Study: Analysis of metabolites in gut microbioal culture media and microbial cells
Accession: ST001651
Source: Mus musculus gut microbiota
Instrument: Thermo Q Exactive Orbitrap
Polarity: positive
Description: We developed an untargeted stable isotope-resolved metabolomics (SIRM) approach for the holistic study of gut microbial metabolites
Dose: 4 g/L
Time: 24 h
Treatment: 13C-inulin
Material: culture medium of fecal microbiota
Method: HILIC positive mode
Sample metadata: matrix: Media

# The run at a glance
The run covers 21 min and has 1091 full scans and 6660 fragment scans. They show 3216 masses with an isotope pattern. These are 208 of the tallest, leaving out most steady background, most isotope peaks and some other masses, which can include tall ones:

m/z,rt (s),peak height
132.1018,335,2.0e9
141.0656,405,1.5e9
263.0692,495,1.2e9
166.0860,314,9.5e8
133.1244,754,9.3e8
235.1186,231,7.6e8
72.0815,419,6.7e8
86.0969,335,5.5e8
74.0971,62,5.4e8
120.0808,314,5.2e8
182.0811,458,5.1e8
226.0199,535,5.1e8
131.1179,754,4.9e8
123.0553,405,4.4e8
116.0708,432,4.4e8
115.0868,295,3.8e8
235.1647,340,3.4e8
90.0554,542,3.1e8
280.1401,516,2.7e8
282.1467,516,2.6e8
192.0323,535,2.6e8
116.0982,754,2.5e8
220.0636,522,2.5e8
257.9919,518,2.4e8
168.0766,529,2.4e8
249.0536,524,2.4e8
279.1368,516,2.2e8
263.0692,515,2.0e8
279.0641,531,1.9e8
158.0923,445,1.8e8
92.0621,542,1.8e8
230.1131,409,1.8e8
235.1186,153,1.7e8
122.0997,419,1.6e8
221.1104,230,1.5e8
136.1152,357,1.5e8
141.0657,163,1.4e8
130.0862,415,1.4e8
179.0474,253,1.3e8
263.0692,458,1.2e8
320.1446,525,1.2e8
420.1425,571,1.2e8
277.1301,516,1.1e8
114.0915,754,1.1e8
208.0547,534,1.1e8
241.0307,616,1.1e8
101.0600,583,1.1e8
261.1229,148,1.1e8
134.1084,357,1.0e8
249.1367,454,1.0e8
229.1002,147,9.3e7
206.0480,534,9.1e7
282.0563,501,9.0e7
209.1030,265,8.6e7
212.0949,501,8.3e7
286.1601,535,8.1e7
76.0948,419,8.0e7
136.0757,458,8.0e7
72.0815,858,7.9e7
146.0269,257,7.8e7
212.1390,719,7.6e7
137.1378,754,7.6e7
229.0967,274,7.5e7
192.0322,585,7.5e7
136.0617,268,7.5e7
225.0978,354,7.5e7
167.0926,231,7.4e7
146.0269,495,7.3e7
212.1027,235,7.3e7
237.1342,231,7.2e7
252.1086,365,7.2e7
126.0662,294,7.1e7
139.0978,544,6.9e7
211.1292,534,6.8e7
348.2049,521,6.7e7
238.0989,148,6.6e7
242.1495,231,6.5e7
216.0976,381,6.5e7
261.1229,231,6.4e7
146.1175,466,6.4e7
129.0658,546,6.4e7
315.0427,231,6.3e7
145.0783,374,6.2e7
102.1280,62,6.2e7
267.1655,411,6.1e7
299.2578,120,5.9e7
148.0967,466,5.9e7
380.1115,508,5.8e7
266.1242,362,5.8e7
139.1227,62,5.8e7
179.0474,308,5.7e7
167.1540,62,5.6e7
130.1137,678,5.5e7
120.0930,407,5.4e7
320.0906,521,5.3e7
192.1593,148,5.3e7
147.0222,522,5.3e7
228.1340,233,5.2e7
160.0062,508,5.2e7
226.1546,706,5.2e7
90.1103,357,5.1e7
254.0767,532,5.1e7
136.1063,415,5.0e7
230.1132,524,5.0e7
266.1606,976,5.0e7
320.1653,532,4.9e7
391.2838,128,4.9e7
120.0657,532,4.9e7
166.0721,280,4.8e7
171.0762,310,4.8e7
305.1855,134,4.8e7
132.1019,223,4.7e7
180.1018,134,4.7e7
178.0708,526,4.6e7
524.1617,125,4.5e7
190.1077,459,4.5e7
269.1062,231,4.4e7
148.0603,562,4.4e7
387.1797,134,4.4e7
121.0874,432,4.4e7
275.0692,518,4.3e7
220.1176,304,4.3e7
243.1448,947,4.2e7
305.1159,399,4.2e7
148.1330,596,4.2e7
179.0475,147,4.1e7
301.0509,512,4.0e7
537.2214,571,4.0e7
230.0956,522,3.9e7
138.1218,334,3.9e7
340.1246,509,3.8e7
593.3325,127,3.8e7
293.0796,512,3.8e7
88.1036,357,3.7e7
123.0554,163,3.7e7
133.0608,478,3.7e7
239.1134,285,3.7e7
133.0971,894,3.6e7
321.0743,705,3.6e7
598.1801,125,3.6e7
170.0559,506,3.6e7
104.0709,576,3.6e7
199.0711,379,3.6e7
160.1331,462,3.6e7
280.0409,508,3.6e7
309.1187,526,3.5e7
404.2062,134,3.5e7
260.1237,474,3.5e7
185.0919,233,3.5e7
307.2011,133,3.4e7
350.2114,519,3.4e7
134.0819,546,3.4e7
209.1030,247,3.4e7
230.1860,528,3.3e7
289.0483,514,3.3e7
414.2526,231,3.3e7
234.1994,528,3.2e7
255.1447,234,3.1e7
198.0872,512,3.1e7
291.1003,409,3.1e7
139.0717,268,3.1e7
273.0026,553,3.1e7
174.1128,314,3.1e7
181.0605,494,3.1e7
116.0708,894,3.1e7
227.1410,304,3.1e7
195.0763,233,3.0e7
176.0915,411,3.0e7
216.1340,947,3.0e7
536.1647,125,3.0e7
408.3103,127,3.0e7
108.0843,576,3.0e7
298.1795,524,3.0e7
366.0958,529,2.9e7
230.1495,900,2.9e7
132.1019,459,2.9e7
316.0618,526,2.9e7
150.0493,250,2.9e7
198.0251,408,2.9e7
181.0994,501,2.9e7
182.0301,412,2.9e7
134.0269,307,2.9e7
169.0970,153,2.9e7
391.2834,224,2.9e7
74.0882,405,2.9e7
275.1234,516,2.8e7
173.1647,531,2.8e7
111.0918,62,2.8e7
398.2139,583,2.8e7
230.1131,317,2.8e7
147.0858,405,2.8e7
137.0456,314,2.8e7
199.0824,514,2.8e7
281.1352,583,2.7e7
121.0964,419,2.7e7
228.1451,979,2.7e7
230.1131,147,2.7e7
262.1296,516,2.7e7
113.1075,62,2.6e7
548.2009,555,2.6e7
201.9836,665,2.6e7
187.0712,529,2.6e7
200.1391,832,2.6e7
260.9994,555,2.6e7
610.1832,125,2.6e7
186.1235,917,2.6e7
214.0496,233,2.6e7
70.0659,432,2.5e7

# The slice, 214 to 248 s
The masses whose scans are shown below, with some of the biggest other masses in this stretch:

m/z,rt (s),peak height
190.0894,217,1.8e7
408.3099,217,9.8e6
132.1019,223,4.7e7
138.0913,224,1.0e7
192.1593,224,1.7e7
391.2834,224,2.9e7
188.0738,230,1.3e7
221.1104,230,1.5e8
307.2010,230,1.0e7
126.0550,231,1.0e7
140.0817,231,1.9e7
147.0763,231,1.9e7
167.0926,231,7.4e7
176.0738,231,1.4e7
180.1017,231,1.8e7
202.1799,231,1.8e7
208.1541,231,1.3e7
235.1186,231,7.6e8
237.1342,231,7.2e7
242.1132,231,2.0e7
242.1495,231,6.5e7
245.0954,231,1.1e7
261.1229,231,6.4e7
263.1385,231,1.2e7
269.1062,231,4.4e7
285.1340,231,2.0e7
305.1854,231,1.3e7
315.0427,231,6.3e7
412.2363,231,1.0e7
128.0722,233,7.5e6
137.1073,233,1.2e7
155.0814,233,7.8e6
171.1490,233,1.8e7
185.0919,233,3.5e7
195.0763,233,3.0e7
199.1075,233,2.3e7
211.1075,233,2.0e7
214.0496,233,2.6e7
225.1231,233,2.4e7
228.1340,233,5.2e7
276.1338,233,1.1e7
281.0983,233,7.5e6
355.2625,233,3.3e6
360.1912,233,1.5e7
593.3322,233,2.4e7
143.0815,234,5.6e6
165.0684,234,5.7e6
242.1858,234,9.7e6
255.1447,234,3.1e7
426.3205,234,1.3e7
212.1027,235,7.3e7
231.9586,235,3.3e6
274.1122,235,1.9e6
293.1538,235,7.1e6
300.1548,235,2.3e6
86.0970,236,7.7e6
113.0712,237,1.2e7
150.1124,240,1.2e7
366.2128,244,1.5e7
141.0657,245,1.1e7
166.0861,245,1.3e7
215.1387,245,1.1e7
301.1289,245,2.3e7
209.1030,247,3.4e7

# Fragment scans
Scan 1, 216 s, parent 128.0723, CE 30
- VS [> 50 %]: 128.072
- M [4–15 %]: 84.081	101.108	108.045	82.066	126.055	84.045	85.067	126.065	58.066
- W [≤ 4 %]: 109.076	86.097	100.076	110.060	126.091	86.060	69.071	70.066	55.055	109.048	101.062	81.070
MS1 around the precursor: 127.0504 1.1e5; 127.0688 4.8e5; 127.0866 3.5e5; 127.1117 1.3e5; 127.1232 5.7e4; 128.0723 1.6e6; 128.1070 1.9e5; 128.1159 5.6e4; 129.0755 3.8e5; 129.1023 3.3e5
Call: Losses from the precursor: HCN to 101.062, HNCO to 85.067. Low-mass fragments fit 126.055 C6H8NO2+, 100.076 C5H10NO+, 84.081 C5H10N+, 84.045 C4H6NO+, 82.066 C5H8N+. Possible markers: 84.081 (lysine or pipecolate immonium), 84.045 (glutamate or glutamine fragment). No formula scored well. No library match.

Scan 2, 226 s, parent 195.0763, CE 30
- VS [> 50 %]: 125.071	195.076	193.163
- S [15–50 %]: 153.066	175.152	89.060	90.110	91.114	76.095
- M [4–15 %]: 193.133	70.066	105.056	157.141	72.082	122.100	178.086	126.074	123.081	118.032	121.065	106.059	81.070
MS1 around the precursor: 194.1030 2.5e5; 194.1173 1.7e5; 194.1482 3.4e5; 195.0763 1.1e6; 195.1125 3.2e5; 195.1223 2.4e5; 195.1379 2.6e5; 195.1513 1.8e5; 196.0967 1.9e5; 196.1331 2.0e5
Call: Losses from the precursor: C2H2O to 153.066. Tentative composition C9H11N2O3+. The spectrum may be mixed.

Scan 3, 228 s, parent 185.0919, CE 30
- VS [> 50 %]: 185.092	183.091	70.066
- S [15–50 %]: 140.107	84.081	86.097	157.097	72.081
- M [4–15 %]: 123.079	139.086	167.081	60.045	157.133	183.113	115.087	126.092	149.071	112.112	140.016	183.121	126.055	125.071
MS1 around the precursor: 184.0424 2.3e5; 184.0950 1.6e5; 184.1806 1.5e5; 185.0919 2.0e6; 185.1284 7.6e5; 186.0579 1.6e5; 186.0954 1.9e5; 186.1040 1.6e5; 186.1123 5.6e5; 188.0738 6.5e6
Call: Losses from the precursor: H2O to 167.081, CO to 157.097, CH2O2 to 139.086. The ion is C8H13N2O3+.

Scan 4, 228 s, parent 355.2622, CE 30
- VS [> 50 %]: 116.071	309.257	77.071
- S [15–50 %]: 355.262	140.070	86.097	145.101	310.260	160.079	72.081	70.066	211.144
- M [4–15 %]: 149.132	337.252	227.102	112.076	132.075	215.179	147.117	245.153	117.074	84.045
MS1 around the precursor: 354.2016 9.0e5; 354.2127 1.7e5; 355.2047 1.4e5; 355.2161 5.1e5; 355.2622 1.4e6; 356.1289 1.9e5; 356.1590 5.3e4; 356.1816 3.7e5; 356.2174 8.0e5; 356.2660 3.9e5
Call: Losses from the precursor: H2O to 337.252, CH2O2 to 309.257. Low-mass fragments fit 145.101 C11H13+, 116.071 C5H10NO2+, 86.097 C5H12N+, 77.071 C2H9N2O+, 72.081 C4H10N+. Possible markers: 86.097 (leucine or isoleucine immonium). No formula scored well. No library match.

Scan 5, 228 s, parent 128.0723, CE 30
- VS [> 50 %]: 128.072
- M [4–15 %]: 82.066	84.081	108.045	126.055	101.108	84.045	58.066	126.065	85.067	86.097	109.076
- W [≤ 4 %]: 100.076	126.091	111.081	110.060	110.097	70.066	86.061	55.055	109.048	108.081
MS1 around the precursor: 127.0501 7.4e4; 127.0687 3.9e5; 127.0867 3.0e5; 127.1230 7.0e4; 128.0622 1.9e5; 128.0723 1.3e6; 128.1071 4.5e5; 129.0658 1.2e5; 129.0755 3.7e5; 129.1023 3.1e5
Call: Losses from the precursor: HNCO to 85.067. Low-mass fragments fit 126.055 C6H8NO2+, 100.076 C5H10NO+, 84.081 C5H10N+, 84.045 C4H6NO+, 82.066 C5H8N+. Possible markers: 84.081 (lysine or pipecolate immonium), 84.045 (glutamate or glutamine fragment). No formula scored well. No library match.

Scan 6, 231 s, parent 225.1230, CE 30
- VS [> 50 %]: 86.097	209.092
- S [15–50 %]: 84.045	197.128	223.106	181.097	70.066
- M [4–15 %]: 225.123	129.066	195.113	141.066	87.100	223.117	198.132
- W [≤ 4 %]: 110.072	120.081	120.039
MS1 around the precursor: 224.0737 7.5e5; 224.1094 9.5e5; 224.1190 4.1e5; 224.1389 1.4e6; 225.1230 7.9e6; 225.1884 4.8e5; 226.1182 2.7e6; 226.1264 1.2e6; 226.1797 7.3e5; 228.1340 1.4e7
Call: The ion is C11H17N2O3+.

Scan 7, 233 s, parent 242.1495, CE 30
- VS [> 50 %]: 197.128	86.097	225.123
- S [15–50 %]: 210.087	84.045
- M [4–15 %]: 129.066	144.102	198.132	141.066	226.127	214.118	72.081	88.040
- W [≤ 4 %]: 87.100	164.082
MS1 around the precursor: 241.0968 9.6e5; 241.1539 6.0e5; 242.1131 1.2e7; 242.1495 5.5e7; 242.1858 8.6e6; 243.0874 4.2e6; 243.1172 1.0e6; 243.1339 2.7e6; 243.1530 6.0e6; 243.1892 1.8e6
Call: Losses from the precursor: NH3 to 225.123, CH3NO to 197.128. [M+H]+ of C11H19N3O3; a weak lead is CC(C)CC1NC(=O)C(CCC(N)=O)NC1=O or something close to it.

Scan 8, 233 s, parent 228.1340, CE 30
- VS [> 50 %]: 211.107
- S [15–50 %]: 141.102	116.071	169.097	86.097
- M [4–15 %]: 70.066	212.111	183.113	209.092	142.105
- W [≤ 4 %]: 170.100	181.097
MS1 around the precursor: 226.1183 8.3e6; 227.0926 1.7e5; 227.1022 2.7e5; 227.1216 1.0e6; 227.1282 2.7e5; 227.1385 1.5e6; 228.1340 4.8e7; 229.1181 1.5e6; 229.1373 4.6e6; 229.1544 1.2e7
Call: Likely formula C10H17N3O3 ([M+H]+, ion C10H18N3O3+). Class: Carboxylic acids and derivatives.
Possible structures for C10H17N3O3 [M+H]+ (probability):
- Cordycedipeptide A, CCC(C)C1NC(=O)C(CC(N)=O)NC1=O 0.39
- CC(C)CC1NC(=O)C(CC(N)=O)NC1=O 0.20
- none of these 0.41

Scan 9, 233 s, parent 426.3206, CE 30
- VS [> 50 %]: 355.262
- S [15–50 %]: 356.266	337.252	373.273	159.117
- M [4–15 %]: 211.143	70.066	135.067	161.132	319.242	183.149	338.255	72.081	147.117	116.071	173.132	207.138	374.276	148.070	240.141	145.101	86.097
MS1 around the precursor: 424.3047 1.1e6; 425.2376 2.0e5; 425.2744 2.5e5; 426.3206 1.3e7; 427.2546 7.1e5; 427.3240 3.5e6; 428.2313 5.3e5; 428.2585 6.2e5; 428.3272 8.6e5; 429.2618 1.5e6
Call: The ion is C24H44NO5+. Class: Steroids and steroid derivatives.

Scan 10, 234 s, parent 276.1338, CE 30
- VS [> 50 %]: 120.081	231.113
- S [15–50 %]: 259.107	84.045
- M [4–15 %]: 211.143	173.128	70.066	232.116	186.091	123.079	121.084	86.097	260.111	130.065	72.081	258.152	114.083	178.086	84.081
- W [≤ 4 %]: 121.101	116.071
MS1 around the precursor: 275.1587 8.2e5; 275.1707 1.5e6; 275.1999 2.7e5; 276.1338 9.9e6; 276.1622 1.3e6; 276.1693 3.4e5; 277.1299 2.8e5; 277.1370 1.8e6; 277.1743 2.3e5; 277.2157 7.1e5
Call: Tentative composition C14H18N3O3+.

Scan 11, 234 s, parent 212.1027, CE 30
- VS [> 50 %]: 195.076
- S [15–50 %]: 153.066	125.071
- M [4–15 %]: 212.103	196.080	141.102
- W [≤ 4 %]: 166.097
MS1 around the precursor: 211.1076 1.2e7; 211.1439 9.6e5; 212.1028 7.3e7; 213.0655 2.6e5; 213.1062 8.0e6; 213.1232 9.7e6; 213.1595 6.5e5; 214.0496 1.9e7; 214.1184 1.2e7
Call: Likely formula C9H13N3O3 ([M+H]+, ion C9H14N3O3+).
Possible structures for C9H13N3O3 [M+H]+ (probability):
- NC(=O)CC1NC(=O)C2CCCN2C1=O (in silico) 0.15
- none of these 0.85

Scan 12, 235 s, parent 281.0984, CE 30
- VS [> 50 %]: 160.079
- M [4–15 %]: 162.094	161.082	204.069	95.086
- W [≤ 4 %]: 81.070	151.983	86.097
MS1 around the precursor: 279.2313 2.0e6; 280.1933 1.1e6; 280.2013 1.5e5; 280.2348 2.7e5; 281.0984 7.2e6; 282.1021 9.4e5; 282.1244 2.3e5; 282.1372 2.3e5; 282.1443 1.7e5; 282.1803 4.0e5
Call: Tentative composition C10H21N2O3S2+. The call may need more than this one scan.
Possible structures for C10H20N2O3S2 [M+H]+ (probability):
- H-met-met-oh, CSCCC(N)C(=O)NC(CCSC)C(=O)O 0.47
- none of these 0.53

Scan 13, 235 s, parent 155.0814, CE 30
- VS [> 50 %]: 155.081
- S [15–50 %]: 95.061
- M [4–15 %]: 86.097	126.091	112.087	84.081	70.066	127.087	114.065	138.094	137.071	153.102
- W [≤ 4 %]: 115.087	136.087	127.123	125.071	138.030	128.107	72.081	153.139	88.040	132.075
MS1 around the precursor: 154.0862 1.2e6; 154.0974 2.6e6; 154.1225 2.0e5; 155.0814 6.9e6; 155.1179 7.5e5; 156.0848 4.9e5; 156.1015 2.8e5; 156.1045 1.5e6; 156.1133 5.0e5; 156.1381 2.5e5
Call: Losses from the precursor: H2O to 137.071, CO to 127.087, C2H4O2 to 95.061. Likely formula C7H10N2O2 ([M+H]+, ion C7H11N2O2+).

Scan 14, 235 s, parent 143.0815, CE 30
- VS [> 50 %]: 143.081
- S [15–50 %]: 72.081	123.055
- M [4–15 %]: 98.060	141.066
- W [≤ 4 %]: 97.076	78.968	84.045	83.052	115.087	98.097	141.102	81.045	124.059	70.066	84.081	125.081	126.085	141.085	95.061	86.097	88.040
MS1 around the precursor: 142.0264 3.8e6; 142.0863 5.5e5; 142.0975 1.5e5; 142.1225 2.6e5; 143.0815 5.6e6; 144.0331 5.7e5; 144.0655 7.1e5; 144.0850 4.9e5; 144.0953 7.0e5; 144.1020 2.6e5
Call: The ion is C6H11N2O2+.

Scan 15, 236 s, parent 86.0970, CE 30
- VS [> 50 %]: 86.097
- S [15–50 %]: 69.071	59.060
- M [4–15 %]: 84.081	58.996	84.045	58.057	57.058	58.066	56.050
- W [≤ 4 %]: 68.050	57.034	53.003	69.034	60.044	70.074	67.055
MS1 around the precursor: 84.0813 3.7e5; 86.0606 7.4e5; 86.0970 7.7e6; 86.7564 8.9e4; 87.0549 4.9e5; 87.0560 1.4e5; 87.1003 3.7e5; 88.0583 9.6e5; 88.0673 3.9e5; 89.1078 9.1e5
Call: Losses from the precursor: NH3 to 69.071, C2H4 to 58.066. Likely formula C5H11N ([M+H]+, ion C5H12N+).

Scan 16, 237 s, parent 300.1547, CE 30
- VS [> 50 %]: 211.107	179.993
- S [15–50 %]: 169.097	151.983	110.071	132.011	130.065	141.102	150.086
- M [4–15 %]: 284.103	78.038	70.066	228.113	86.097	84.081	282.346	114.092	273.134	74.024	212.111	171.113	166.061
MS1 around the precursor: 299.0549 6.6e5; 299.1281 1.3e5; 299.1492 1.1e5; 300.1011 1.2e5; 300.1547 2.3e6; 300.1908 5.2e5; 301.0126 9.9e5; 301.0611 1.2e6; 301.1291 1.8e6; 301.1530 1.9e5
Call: Tentative composition C13H22N3O5+. The call may need more than this one scan.

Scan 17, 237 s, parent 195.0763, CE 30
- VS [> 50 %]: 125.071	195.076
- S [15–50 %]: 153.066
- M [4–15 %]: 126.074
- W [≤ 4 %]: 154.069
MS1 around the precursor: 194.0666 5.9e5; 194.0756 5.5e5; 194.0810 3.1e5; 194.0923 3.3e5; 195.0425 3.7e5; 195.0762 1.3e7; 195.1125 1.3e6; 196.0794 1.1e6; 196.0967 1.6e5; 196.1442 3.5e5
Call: Comes out with scan 11, and together they fit one molecule, C9H13N3O3, as [M+H]+ there and [M+H-NH3]+ here. That would make the ion C9H11N2O3+.

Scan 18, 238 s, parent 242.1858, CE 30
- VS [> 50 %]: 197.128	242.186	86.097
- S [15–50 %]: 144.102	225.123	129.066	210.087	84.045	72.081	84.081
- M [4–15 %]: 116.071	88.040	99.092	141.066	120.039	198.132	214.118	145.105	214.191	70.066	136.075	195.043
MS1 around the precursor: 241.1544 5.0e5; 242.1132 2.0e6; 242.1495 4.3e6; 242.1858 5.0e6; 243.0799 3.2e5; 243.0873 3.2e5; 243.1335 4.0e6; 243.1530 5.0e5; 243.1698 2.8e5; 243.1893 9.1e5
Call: Losses from the precursor: C2H7N to 197.128. Tentative composition C12H24N3O2+. The call may need more than this one scan. The spectrum may be mixed.

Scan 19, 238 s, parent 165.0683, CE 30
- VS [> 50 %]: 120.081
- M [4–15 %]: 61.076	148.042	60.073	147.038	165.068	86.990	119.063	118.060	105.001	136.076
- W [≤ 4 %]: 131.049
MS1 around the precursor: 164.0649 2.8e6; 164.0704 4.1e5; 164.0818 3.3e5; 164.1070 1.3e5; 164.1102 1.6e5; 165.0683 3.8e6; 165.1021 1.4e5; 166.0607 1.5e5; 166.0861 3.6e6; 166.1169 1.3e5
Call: Losses from the precursor: NH3 to 148.042. Tentative composition C5H13N2O2S+. This ion alone may not settle the call. Much of the strong signal is not assigned to this ion.

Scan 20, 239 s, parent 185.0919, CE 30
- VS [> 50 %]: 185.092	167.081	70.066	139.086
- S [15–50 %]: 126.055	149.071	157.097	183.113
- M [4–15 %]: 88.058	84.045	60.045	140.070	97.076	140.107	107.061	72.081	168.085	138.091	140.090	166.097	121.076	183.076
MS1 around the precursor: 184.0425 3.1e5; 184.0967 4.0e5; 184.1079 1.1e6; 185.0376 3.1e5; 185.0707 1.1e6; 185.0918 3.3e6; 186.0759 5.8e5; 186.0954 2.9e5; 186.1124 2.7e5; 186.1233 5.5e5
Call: Likely formula C8H12N2O3 ([M+H]+, ion C8H13N2O3+).

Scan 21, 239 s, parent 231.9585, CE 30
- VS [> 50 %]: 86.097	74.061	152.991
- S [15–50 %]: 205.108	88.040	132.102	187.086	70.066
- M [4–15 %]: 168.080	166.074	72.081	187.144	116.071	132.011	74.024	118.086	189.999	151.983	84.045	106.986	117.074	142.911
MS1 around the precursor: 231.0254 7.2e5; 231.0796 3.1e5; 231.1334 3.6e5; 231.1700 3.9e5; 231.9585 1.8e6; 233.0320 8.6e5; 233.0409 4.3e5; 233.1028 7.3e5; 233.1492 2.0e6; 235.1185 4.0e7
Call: No formula scored well. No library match.

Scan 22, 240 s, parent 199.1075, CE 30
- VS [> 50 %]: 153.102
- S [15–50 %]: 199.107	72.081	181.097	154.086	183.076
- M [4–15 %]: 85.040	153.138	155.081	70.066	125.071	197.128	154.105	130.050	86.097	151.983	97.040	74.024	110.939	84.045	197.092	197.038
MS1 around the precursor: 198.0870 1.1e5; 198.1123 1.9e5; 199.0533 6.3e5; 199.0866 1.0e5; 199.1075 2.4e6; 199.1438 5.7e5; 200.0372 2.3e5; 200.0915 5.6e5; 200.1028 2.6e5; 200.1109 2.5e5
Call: Likely formula C9H14N2O3 ([M+H]+, ion C9H15N2O3+).

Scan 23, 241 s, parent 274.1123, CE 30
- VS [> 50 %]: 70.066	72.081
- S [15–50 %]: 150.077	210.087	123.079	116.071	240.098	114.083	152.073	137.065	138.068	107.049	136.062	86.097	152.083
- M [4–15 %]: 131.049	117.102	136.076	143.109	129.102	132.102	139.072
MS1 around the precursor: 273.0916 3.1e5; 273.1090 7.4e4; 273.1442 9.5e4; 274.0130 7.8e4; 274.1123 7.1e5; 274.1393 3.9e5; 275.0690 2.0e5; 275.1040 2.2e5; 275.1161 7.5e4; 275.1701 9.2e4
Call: Low-mass fragments fit 136.062 C5H6N5+, 116.071 C5H10NO2+, 107.049 C7H7O+, 72.081 C4H10N+, 70.066 C4H8N+. Possible markers: 136.062 (protonated adenine), 70.066 (proline immonium). No formula scored well. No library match.

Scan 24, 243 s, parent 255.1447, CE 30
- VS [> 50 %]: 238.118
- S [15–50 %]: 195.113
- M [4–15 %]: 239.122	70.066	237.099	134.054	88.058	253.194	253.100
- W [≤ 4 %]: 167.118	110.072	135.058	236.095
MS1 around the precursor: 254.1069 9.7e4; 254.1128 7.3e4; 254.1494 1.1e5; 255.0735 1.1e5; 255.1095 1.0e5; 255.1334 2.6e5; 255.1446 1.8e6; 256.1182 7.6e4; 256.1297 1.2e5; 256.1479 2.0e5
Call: Losses from the precursor: NH3 to 238.118. Likely formula C11H18N4O3 ([M+H]+, ion C11H19N4O3+).
Possible structures for C11H18N4O3 [M+H]+ (probability):
- NC(=O)NCCCC1NC(=O)C2CCCN2C1=O (in silico) 0.22
- none of these 0.78

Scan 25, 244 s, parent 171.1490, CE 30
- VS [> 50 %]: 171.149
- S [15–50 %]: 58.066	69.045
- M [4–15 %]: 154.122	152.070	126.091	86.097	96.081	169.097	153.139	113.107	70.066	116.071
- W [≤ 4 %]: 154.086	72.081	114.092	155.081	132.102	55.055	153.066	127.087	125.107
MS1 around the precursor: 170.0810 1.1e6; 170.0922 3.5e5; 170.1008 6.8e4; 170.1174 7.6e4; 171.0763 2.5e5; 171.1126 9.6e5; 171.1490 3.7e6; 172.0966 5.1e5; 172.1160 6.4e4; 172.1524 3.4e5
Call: Losses from the precursor: NH3 to 154.122, H2O to 153.139, C2H7N to 126.091. Tentative composition C9H19N2O+.

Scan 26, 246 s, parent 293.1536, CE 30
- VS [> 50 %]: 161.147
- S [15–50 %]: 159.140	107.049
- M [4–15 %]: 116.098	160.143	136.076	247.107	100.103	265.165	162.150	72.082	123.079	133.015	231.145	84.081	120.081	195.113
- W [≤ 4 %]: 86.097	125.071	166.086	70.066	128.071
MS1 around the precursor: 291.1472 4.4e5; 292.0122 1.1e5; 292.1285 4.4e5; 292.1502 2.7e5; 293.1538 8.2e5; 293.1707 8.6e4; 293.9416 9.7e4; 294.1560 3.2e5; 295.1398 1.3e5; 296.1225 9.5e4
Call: Low-mass fragments fit 107.049 C7H7O+, 72.082 C4H10N+. No formula scored well. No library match.

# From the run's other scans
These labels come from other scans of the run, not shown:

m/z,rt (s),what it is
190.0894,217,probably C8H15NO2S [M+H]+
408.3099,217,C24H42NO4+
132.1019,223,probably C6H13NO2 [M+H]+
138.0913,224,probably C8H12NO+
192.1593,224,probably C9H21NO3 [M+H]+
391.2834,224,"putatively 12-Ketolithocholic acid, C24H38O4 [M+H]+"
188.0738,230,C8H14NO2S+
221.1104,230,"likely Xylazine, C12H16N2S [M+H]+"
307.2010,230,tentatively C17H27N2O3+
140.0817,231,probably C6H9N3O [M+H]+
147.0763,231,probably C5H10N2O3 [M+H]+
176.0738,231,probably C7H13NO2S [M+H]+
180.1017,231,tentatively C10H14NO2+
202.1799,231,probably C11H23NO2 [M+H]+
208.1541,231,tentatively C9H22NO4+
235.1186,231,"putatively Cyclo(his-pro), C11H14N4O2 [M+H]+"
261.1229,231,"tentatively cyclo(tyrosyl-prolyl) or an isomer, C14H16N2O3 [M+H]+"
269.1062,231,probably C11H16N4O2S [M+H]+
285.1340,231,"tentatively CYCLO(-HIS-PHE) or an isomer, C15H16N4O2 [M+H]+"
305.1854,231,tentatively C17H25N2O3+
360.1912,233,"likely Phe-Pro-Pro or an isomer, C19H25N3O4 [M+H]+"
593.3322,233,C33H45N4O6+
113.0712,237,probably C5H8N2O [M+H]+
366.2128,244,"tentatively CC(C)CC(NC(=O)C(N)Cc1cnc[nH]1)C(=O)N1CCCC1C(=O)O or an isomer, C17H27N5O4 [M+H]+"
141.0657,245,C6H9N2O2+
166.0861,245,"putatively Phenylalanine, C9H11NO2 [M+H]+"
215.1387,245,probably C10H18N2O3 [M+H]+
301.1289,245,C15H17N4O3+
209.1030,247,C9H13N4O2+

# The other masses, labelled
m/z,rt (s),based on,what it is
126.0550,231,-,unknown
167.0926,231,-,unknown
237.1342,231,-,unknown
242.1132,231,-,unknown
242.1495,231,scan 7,"tentatively CC(C)CC1NC(=O)C(CCC(N)=O)NC1=O or an isomer, C11H19N3O3 [M+H]+"
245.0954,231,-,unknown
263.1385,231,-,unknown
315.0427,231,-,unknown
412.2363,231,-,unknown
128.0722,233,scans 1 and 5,unknown
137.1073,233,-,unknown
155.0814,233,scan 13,probably C7H10N2O2 [M+H]+
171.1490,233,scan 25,tentatively C9H19N2O+
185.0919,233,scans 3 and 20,probably C8H12N2O3 [M+H]+
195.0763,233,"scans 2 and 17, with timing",probably [M+H-NH3]+ of the molecule that gives 212.1027 (C9H13N3O3)
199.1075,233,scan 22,probably C9H14N2O3 [M+H]+
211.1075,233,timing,probably [M+H-NH3]+ of the molecule that gives 228.1340 (C10H17N3O3)
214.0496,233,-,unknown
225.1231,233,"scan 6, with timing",probably [M+H-NH3]+ of the molecule that gives 242.1495 (tentatively CC(C)CC1NC(=O)C(CCC(N)=O)NC1=O or an isomer)
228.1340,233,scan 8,probably C10H17N3O3 [M+H]+
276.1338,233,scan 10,tentatively C14H18N3O3+
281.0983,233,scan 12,tentatively C10H21N2O3S2+
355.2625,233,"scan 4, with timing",probably an in-source fragment of the molecule that gives 426.3205 (C24H44NO5+)
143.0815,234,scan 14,C6H11N2O2+
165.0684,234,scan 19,tentatively C5H13N2O2S+ (the spectrum may be mixed)
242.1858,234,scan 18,tentatively C12H24N3O2+ (the spectrum may be mixed)
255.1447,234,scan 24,probably C11H18N4O3 [M+H]+
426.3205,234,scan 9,C24H44NO5+
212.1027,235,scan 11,probably C9H13N3O3 [M+H]+
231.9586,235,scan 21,unknown
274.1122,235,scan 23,unknown
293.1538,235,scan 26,unknown
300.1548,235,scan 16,tentatively C13H22N3O5+
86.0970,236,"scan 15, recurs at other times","probably C5H11N [M+H]+ (perhaps background, or a peak's tail)"
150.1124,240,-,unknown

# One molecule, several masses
- At 231 s, 2 masses probably come from one molecule, tentatively CC(C)CC1NC(=O)C(CCC(N)=O)NC1=O or an isomer (C11H19N3O3): 242.1495 [M+H]+ and 225.1231 [M+H-NH3]+.
- At 233 s, 2 masses probably come from one molecule, C10H17N3O3: 228.1340 [M+H]+ and 211.1075 [M+H-NH3]+.
- At 235 s, 2 masses probably come from one molecule, C9H13N3O3: 212.1027 [M+H]+ and 195.0763 [M+H-NH3]+.